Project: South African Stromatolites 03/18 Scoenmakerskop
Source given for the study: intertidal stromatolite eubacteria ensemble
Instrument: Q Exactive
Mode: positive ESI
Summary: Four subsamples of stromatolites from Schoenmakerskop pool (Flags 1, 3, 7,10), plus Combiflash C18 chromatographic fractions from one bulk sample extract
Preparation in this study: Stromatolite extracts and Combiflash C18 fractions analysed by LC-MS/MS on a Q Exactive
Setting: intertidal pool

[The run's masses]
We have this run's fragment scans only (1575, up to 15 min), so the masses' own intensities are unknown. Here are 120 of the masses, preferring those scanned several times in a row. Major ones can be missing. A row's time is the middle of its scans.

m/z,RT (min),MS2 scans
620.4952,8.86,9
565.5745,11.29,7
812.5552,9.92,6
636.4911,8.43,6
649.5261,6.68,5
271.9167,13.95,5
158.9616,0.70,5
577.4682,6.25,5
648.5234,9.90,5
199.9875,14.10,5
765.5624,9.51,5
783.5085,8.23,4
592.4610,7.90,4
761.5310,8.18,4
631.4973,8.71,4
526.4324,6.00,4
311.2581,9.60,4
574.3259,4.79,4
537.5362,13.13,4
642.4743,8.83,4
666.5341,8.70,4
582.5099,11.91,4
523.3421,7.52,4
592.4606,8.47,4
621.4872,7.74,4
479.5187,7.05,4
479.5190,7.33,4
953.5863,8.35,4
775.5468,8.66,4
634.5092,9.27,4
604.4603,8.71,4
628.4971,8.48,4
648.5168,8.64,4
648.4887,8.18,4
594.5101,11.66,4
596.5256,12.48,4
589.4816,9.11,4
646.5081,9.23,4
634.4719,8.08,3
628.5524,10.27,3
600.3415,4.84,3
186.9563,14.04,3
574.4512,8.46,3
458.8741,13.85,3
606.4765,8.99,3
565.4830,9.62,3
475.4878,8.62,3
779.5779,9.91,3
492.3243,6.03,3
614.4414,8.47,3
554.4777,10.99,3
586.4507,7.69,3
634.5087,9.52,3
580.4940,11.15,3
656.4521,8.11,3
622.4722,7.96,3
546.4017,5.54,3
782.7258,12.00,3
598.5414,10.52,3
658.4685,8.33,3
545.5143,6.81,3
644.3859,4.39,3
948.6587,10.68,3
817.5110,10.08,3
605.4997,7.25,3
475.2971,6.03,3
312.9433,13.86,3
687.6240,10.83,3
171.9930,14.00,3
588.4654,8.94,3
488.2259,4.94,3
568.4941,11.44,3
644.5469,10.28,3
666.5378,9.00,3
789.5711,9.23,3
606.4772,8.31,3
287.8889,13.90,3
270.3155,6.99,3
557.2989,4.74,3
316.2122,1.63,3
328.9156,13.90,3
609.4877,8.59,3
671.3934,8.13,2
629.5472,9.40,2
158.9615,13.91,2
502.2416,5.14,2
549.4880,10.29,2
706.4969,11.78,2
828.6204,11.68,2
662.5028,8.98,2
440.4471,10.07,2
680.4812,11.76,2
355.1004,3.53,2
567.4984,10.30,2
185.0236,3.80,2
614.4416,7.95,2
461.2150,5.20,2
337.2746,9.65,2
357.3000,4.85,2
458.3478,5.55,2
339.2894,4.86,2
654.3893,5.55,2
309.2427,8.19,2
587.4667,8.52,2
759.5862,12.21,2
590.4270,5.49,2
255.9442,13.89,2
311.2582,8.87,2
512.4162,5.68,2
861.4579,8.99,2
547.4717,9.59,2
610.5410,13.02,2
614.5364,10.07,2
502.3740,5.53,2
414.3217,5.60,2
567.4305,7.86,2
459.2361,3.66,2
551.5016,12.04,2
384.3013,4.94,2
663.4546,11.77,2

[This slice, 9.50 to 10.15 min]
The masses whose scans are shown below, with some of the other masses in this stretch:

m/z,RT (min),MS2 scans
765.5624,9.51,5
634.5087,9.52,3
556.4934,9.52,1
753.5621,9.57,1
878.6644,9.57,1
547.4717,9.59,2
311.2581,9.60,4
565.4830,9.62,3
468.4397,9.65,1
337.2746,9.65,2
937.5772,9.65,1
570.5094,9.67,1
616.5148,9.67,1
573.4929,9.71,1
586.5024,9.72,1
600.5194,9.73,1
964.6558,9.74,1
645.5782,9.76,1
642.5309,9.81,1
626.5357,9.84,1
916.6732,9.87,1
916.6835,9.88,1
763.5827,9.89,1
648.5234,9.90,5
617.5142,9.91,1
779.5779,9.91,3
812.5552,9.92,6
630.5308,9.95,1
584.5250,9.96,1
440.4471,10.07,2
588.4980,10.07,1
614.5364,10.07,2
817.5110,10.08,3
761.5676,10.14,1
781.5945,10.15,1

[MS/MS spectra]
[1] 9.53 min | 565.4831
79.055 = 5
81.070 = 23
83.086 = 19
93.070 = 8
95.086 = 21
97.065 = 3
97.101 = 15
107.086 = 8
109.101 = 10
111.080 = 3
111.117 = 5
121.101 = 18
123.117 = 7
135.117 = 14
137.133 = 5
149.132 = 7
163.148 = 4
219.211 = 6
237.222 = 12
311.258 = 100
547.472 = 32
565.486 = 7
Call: The ion is C35H65O5+. Confidence 0.97. Class: Glycerolipids.
Peak formulas, by exact mass: m/z 79.055 C6H7+; m/z 81.070 C6H9+; m/z 83.086 C6H11+; m/z 93.070 C7H9+; m/z 95.086 C7H11+; m/z 97.101 C7H13+; m/z 107.086 C8H11+; m/z 109.101 C8H13+; m/z 111.117 C8H15+; m/z 135.117 C10H15+; m/z 137.133 C10H17+; m/z 149.132 C11H17+; m/z 219.211 C16H27+; m/z 237.222 C16H29O+; m/z 311.258 C19H35O3+; m/z 547.472 C35H63O4+ (H2O lost); m/z 565.486 C35H65O5+ (precursor)

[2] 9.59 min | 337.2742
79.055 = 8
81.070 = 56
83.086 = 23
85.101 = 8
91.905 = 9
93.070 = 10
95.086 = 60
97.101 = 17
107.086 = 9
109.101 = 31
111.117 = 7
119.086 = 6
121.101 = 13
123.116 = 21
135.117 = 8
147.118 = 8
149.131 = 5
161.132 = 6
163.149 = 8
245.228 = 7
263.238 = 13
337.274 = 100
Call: Likely formula C21H38O4 ([M+H-H2O]+, ion C21H37O3+). Confidence 0.87.
Peak formulas, by exact mass: m/z 79.055 C6H7+; m/z 81.070 C6H9+; m/z 83.086 C6H11+; m/z 85.101 C6H13+; m/z 93.070 C7H9+; m/z 95.086 C7H11+; m/z 97.101 C7H13+; m/z 107.086 C8H11+; m/z 109.101 C8H13+; m/z 111.117 C8H15+; m/z 119.086 C9H11+; m/z 135.117 C10H15+; m/z 147.118 C11H15+; m/z 161.132 C12H17+; m/z 163.149 C12H19+; m/z 337.274 C21H37O3+ (precursor)

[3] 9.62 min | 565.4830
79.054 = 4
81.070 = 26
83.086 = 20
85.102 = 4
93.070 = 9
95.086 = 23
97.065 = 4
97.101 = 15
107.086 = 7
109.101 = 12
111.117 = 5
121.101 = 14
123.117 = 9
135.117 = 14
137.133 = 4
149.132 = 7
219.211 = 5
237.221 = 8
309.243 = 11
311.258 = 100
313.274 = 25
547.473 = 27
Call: The ion is C35H65O5+. Confidence 0.97. Class: Glycerolipids.
Peak formulas, by exact mass: m/z 79.054 C6H7+; m/z 81.070 C6H9+; m/z 83.086 C6H11+; m/z 85.102 C6H13+; m/z 93.070 C7H9+; m/z 95.086 C7H11+; m/z 97.065 C6H9O+; m/z 97.101 C7H13+; m/z 107.086 C8H11+; m/z 109.101 C8H13+; m/z 111.117 C8H15+; m/z 135.117 C10H15+; m/z 137.133 C10H17+; m/z 149.132 C11H17+; m/z 219.211 C16H27+; m/z 237.221 C16H29O+; m/z 309.243 C19H33O3+; m/z 311.258 C19H35O3+; m/z 313.274 C19H37O3+; m/z 547.473 C35H63O4+ (H2O lost)

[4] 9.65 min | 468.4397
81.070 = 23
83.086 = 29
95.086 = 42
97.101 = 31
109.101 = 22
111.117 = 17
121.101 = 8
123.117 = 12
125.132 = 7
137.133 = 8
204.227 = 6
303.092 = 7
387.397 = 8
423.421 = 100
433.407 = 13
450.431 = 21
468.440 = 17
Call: Tentative composition C29H58NO3+. This spectrum alone may not be enough to confirm it. Confidence 0.61.
Peak formulas, by exact mass: m/z 81.070 C6H9+; m/z 83.086 C6H11+; m/z 95.086 C7H11+; m/z 97.101 C7H13+; m/z 109.101 C8H13+; m/z 111.117 C8H15+; m/z 137.133 C10H17+; m/z 423.421 C28H55O2+ (CH3NO lost); m/z 450.431 C29H56NO2+ (H2O lost); m/z 468.440 C29H58NO3+ (precursor)
Possible structures for C29H57NO3 [M+H]+ (probability): CCCCCCCCCCCCCCCCCC(=O)OCCN1C(C)(C)CC(O)CC1(C)C (0.26); not listed (0.74)

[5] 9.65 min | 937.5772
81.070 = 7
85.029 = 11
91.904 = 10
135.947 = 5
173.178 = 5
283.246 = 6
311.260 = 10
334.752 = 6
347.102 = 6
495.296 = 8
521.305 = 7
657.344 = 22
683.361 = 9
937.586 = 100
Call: Fragments with one fitting formula: 85.029 C4H5O2+, 81.070 C6H9+. No formula scored well. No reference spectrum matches.

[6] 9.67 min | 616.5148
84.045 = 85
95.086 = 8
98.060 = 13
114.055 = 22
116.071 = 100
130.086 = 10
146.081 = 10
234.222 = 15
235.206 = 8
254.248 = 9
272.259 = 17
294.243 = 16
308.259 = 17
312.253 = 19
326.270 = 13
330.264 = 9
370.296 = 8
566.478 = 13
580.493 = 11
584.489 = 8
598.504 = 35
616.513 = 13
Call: Likely formula C35H69NO7 ([M+H]+, ion C35H70NO7+). Confidence 0.85.
Peak formulas, by exact mass: m/z 84.045 C4H6NO+; m/z 95.086 C7H11+; m/z 98.060 C5H8NO+; m/z 114.055 C5H8NO2+; m/z 116.071 C5H10NO2+; m/z 130.086 C6H12NO2+; m/z 146.081 C6H12NO3+; m/z 234.222 C16H28N+; m/z 235.206 C16H27O+; m/z 254.248 C16H32NO+; m/z 272.259 C16H34NO2+; m/z 294.243 C18H32NO2+; m/z 308.259 C19H34NO2+; m/z 312.253 C18H34NO3+; m/z 326.270 C19H36NO3+; m/z 330.264 C18H36NO4+; m/z 370.296 C21H40NO4+; m/z 566.478 C34H64NO5+; m/z 580.493 C35H66NO5+ (2 H2O lost); m/z 584.489 C34H66NO6+ (CH4O lost); m/z 598.504 C35H68NO6+ (H2O lost); m/z 616.513 C35H70NO7+ (precursor)

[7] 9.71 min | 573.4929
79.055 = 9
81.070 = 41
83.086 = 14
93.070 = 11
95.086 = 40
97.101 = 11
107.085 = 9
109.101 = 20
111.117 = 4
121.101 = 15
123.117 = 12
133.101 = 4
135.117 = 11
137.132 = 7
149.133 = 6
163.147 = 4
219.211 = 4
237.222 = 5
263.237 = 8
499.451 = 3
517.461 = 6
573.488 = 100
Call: Fragments with one fitting formula: 149.133 C11H17+, 137.132 C10H17+, 135.117 C10H15+, 133.101 C10H13+, 111.117 C8H15+, 109.101 C8H13+, 107.085 C8H11+, 97.101 C7H13+, 95.086 C7H11+, 93.070 C7H9+, 83.086 C6H11+, 81.070 C6H9+, 79.055 C6H7+. No formula scored well. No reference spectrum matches.

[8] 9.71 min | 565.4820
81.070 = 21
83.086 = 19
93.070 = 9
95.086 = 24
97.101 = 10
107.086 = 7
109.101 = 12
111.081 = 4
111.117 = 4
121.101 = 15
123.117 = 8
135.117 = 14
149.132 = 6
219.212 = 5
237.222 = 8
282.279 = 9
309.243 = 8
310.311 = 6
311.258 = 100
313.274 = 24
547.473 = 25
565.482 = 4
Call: The ion is C35H65O5+. Confidence 0.97. Class: Glycerolipids.
Peak formulas, by exact mass: m/z 81.070 C6H9+; m/z 83.086 C6H11+; m/z 93.070 C7H9+; m/z 95.086 C7H11+; m/z 97.101 C7H13+; m/z 107.086 C8H11+; m/z 109.101 C8H13+; m/z 111.081 C7H11O+; m/z 111.117 C8H15+; m/z 135.117 C10H15+; m/z 149.132 C11H17+; m/z 219.212 C16H27+; m/z 237.222 C16H29O+; m/z 309.243 C19H33O3+; m/z 311.258 C19H35O3+; m/z 313.274 C19H37O3+; m/z 547.473 C35H63O4+ (H2O lost); m/z 565.482 C35H65O5+ (precursor)

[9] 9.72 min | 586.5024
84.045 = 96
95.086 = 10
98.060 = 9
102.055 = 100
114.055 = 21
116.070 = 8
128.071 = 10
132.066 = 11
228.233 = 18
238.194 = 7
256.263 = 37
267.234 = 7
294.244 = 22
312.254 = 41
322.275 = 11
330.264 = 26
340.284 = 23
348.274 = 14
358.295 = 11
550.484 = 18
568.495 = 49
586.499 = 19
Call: Tentative composition C34H68NO6+. Confidence 0.68.
Peak formulas, by exact mass: m/z 84.045 C4H6NO+; m/z 95.086 C7H11+; m/z 98.060 C5H8NO+; m/z 102.055 C4H8NO2+; m/z 114.055 C5H8NO2+; m/z 116.070 C5H10NO2+; m/z 128.071 C6H10NO2+; m/z 132.066 C5H10NO3+; m/z 228.233 C14H30NO+; m/z 256.263 C16H34NO+; m/z 294.244 C18H32NO2+; m/z 312.254 C18H34NO3+; m/z 322.275 C20H36NO2+; m/z 330.264 C18H36NO4+; m/z 340.284 C20H38NO3+; m/z 348.274 C18H38NO5+; m/z 358.295 C20H40NO4+; m/z 550.484 C34H64NO4+ (2 H2O lost); m/z 568.495 C34H66NO5+ (H2O lost); m/z 586.499 C34H68NO6+ (precursor)

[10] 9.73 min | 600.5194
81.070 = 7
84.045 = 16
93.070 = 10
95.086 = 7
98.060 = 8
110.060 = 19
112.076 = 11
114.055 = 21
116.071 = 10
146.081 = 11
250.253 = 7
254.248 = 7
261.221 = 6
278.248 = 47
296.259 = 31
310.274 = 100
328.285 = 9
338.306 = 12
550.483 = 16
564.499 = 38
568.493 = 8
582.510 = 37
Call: The ion is C35H70NO6+. Confidence 0.99.
Peak formulas, by exact mass: m/z 81.070 C6H9+; m/z 84.045 C4H6NO+; m/z 93.070 C7H9+; m/z 95.086 C7H11+; m/z 98.060 C5H8NO+; m/z 110.060 C6H8NO+; m/z 112.076 C6H10NO+; m/z 114.055 C5H8NO2+; m/z 116.071 C5H10NO2+; m/z 146.081 C6H12NO3+; m/z 250.253 C17H32N+; m/z 254.248 C16H32NO+; m/z 261.221 C18H29O+; m/z 278.248 C18H32NO+; m/z 296.259 C18H34NO2+; m/z 310.274 C19H36NO2+; m/z 328.285 C19H38NO3+; m/z 338.306 C21H40NO2+; m/z 550.483 C34H64NO4+; m/z 564.499 C35H66NO4+ (2 H2O lost); m/z 568.493 C34H66NO5+ (CH4O lost); m/z 582.510 C35H68NO5+ (H2O lost)

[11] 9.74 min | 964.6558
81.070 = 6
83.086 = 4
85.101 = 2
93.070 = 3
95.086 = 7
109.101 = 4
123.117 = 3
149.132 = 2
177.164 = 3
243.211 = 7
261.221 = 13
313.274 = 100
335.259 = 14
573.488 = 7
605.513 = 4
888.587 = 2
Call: Fragments with one fitting formula: 95.086 C7H11+, 81.070 C6H9+. No formula scored well. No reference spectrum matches.

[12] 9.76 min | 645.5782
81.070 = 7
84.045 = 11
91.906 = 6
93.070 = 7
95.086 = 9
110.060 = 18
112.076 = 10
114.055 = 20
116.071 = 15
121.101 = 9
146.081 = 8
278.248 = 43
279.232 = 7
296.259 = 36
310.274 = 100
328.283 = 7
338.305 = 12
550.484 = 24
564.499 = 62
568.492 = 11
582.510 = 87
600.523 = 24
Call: Fragments with one fitting formula: 146.081 C6H12NO3+, 116.071 C5H10NO2+, 114.055 C5H8NO2+, 112.076 C6H10NO+, 110.060 C6H8NO+, 95.086 C7H11+, 93.070 C7H9+, 84.045 C4H6NO+, 81.070 C6H9+. Formula candidates: C37H77N2O6+, score 0.44. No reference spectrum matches.

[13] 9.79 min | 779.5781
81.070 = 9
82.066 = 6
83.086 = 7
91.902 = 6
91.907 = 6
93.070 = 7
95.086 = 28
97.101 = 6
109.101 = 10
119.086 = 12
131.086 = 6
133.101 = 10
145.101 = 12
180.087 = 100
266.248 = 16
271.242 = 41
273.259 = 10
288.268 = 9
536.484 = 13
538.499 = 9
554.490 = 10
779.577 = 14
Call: Fragments with one fitting formula: 145.101 C11H13+, 133.101 C10H13+, 131.086 C10H11+, 119.086 C9H11+, 109.101 C8H13+, 97.101 C7H13+, 95.086 C7H11+, 93.070 C7H9+, 83.086 C6H11+, 82.066 C5H8N+, 81.070 C6H9+. No formula scored well. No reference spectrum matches.

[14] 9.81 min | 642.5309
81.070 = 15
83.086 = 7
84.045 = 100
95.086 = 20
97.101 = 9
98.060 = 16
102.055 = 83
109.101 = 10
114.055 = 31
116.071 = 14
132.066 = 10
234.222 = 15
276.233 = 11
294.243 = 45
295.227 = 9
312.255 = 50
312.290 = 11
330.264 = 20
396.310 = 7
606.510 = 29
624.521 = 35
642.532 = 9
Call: The ion is C37H72NO7+. Confidence 0.98.
Peak formulas, by exact mass: m/z 81.070 C6H9+; m/z 83.086 C6H11+; m/z 84.045 C4H6NO+; m/z 95.086 C7H11+; m/z 97.101 C7H13+; m/z 98.060 C5H8NO+; m/z 102.055 C4H8NO2+; m/z 109.101 C8H13+; m/z 114.055 C5H8NO2+; m/z 116.071 C5H10NO2+; m/z 132.066 C5H10NO3+; m/z 234.222 C16H28N+; m/z 276.233 C18H30NO+; m/z 294.243 C18H32NO2+; m/z 295.227 C18H31O3+; m/z 312.255 C18H34NO3+; m/z 312.290 C19H38NO2+; m/z 330.264 C18H36NO4+; m/z 396.310 C23H42NO4+; m/z 606.510 C37H68NO5+ (2 H2O lost); m/z 624.521 C37H70NO6+ (H2O lost); m/z 642.532 C37H72NO7+ (precursor)

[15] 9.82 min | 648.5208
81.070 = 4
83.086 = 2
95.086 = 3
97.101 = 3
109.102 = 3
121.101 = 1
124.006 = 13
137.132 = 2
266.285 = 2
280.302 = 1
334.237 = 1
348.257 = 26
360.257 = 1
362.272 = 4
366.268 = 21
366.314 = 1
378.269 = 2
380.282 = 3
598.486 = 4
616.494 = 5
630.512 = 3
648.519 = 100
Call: Mass differences fit CH4O to 616.494. Fragments with one fitting formula: 137.132 C10H17+, 109.102 C8H13+, 97.101 C7H13+, 95.086 C7H11+, 83.086 C6H11+, 81.070 C6H9+. No formula scored well. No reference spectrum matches. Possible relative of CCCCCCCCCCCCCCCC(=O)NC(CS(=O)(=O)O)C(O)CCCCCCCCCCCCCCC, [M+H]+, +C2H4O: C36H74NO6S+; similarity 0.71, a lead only.

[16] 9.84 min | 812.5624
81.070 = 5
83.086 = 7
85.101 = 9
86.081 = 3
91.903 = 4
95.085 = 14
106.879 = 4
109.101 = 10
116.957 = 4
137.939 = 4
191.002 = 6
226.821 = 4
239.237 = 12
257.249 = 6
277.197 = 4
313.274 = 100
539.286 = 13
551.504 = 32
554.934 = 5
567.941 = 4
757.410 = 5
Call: Fragments with one fitting formula: 109.101 C8H13+, 95.085 C7H11+, 85.101 C6H13+, 83.086 C6H11+, 81.070 C6H9+. No formula scored well. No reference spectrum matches.

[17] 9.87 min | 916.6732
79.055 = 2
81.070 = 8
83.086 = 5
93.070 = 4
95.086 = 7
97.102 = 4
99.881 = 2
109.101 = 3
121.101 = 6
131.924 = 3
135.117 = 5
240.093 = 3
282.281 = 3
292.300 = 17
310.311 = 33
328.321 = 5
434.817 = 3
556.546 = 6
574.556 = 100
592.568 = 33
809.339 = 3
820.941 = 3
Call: Likely the lipid Hex2Cer 38:2;O2 (C50H93NO13, [M+H]+). Confidence 0.89.
Peak formulas, by exact mass: m/z 81.070 C6H9+; m/z 83.086 C6H11+; m/z 93.070 C7H9+; m/z 95.086 C7H11+; m/z 135.117 C10H15+; m/z 292.300 C20H38N+; m/z 310.311 C20H40NO+; m/z 328.321 C20H42NO2+; m/z 556.546 C38H70NO+; m/z 574.556 C38H72NO2+; m/z 592.568 C38H74NO3+

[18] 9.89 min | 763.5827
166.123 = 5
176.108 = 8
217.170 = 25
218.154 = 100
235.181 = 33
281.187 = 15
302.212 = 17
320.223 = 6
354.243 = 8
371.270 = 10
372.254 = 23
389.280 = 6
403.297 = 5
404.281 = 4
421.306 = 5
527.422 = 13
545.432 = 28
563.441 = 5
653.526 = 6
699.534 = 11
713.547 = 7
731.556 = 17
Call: Likely formula C44H78N2O8 ([M+H]+, ion C44H79N2O8+). Confidence 0.78.
Peak formulas, by exact mass: m/z 166.123 C10H16NO+; m/z 176.108 C11H14NO+; m/z 217.170 C14H21N2+; m/z 218.154 C14H20NO+; m/z 235.181 C14H23N2O+; m/z 281.187 C15H25N2O3+; m/z 302.212 C19H28NO2+; m/z 320.223 C19H30NO3+; m/z 354.243 C23H32NO2+; m/z 371.270 C23H35N2O2+; m/z 372.254 C23H34NO3+; m/z 389.280 C23H37N2O3+; m/z 403.297 C24H39N2O3+; m/z 404.281 C24H38NO4+; m/z 421.306 C24H41N2O4+; m/z 527.422 C33H55N2O3+; m/z 545.432 C33H57N2O4+; m/z 653.526 C41H69N2O4+; m/z 699.534 C42H71N2O6+; m/z 713.547 C43H73N2O6+; m/z 731.556 C43H75N2O7+ (CH4O lost)

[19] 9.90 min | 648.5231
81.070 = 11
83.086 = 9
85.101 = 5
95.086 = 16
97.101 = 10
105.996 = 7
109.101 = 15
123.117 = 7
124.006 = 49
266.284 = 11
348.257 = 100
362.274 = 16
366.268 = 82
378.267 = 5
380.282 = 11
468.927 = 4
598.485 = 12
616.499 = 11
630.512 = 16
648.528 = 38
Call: [M+H]+ of C36H73NO6S; a weak lead is CCCCCCCCCCCCCCCCC(O)C(=O)NC(CS(=O)(=O)O)C(O)CCCCCCCCCCCCCCC or something close to it. Confidence 0.52. Class: Fatty Acyls.
Peak formulas, by exact mass: m/z 81.070 C6H9+; m/z 83.086 C6H11+; m/z 85.101 C6H13+; m/z 95.086 C7H11+; m/z 97.101 C7H13+; m/z 105.996 C2H4NO2S+; m/z 109.101 C8H13+; m/z 124.006 C2H6NO3S+; m/z 266.284 C18H36N+; m/z 348.257 C18H38NO3S+; m/z 366.268 C18H40NO4S+; m/z 378.267 C19H40NO4S+; m/z 598.485 C35H68NO4S+; m/z 616.499 C35H70NO5S+ (CH4O lost); m/z 630.512 C36H72NO5S+ (H2O lost); m/z 648.528 C36H74NO6S+ (precursor)
Possible structures for C36H73NO6S [M+H]+ (probability): CCCCCCCCCCCCCCCCC(O)C(=O)NC(CS(=O)(=O)O)C(O)CCCCCCCCCCCCCCC (0.39); not listed (0.61)

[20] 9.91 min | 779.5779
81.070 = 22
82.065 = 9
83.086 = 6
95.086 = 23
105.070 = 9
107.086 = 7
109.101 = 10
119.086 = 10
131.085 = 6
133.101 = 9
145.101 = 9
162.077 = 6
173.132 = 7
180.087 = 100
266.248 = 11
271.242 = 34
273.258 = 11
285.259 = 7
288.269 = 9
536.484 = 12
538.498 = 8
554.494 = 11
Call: Fragments with one fitting formula: 173.132 C13H17+, 162.077 C6H12NO4+, 145.101 C11H13+, 133.101 C10H13+, 131.085 C10H11+, 119.086 C9H11+, 109.101 C8H13+, 107.086 C8H11+, 105.070 C8H9+, 95.086 C7H11+, 83.086 C6H11+, 82.065 C5H8N+, 81.070 C6H9+. No formula scored well. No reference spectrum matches.

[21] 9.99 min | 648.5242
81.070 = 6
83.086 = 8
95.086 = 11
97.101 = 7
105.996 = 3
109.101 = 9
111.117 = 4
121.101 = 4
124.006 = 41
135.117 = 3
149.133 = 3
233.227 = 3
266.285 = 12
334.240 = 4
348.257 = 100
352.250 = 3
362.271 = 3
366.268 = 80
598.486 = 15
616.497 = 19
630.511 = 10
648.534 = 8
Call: [M+H]+ of C36H73NO6S; a weak lead is CCCCCCCCCCCCCCCCC(O)C(=O)NC(CS(=O)(=O)O)C(O)CCCCCCCCCCCCCCC or something close to it. Confidence 0.52. Class: Fatty Acyls.
Peak formulas, by exact mass: m/z 81.070 C6H9+; m/z 83.086 C6H11+; m/z 95.086 C7H11+; m/z 97.101 C7H13+; m/z 109.101 C8H13+; m/z 124.006 C2H6NO3S+; m/z 266.285 C18H36N+; m/z 334.240 C17H36NO3S+; m/z 348.257 C18H38NO3S+; m/z 366.268 C18H40NO4S+; m/z 598.486 C35H68NO4S+; m/z 616.497 C35H70NO5S+ (CH4O lost); m/z 630.511 C36H72NO5S+ (H2O lost)
Possible structures for C36H73NO6S [M+H]+ (probability): CCCCCCCCCCCCCCCCC(O)C(=O)NC(CS(=O)(=O)O)C(O)CCCCCCCCCCCCCCC (0.39); not listed (0.61)

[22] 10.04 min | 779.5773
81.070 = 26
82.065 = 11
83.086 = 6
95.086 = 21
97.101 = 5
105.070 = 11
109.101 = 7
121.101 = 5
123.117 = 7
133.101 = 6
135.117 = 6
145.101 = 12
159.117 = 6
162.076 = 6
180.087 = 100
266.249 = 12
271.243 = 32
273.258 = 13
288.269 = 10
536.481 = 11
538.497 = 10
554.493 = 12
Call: Fragments with one fitting formula: 159.117 C12H15+, 145.101 C11H13+, 135.117 C10H15+, 133.101 C10H13+, 109.101 C8H13+, 105.070 C8H9+, 97.101 C7H13+, 95.086 C7H11+, 83.086 C6H11+, 82.065 C5H8N+, 81.070 C6H9+. No formula scored well. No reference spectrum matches.

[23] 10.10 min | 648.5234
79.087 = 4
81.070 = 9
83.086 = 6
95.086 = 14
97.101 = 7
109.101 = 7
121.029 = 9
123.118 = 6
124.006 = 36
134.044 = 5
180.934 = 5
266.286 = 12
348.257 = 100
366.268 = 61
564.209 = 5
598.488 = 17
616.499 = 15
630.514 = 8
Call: [M+H]+ of C36H73NO6S; a weak lead is CCCCCCCCCCCCCCCCC(O)C(=O)NC(CS(=O)(=O)O)C(O)CCCCCCCCCCCCCCC or something close to it. Confidence 0.52. Class: Fatty Acyls.
Peak formulas, by exact mass: m/z 81.070 C6H9+; m/z 83.086 C6H11+; m/z 95.086 C7H11+; m/z 97.101 C7H13+; m/z 109.101 C8H13+; m/z 121.029 C7H5O2+; m/z 124.006 C2H6NO3S+; m/z 134.044 C4H8NO4+; m/z 348.257 C18H38NO3S+; m/z 366.268 C18H40NO4S+; m/z 598.488 C35H68NO4S+; m/z 616.499 C35H70NO5S+ (CH4O lost); m/z 630.514 C36H72NO5S+ (H2O lost)
Possible structures for C36H73NO6S [M+H]+ (probability): CCCCCCCCCCCCCCCCC(O)C(=O)NC(CS(=O)(=O)O)C(O)CCCCCCCCCCCCCCC (0.39); not listed (0.61)

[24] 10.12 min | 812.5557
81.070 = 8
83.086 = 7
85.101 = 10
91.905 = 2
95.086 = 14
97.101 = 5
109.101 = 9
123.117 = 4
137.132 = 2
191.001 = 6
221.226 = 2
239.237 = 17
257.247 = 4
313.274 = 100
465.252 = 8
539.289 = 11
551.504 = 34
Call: sulfoquinovosyldiacylglycerol; SQDG 16:0_16:0; C41H78O12S; [M+NH4]+.
Peak formulas, by exact mass: m/z 81.070 C6H9+; m/z 83.086 C6H11+; m/z 85.101 C6H13+; m/z 95.086 C7H11+; m/z 97.101 C7H13+; m/z 109.101 C8H13+; m/z 191.001 C6H7O5S+; m/z 239.237 C16H31O+; m/z 257.247 C16H33O2+; m/z 313.274 C19H37O3+; m/z 465.252 C22H41O8S+; m/z 539.289 C25H47O10S+; m/z 551.504 C35H67O4+

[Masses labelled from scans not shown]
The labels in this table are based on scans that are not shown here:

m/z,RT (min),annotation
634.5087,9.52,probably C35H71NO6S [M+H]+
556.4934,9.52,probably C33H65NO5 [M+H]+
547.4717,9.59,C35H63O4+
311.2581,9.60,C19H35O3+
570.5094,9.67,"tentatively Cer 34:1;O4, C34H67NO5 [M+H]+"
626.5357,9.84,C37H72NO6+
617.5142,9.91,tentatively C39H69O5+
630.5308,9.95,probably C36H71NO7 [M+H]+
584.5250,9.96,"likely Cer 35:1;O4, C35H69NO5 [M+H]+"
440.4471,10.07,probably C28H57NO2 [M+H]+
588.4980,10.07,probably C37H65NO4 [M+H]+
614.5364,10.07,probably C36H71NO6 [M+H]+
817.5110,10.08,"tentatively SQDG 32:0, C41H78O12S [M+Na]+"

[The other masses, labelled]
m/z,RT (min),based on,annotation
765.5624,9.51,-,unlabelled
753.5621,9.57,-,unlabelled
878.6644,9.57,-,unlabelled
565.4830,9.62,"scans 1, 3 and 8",C35H65O5+
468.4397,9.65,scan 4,tentatively C29H58NO3+
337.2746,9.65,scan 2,probably C21H38O4 [M+H-H2O]+
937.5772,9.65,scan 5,unlabelled
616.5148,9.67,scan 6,probably C35H69NO7 [M+H]+
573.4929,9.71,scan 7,unlabelled
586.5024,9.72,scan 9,tentatively C34H68NO6+
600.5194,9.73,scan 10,C35H70NO6+
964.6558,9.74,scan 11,unlabelled
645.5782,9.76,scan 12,unlabelled
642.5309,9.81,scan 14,C37H72NO7+
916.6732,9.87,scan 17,"likely Hex2Cer 38:2;O2, C50H93NO13 [M+H]+"
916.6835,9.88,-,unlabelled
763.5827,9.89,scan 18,probably C44H78N2O8 [M+H]+
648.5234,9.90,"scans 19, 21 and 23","tentatively CCCCCCCCCCCCCCCCC(O)C(=O)NC(CS(=O)(=O)O)C(O)CCCCCCCCCCCCCCC or an isomer, C36H73NO6S [M+H]+"
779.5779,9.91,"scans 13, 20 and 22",unlabelled
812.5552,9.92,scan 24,"SQDG 16:0_16:0, C41H78O12S [M+NH4]+"
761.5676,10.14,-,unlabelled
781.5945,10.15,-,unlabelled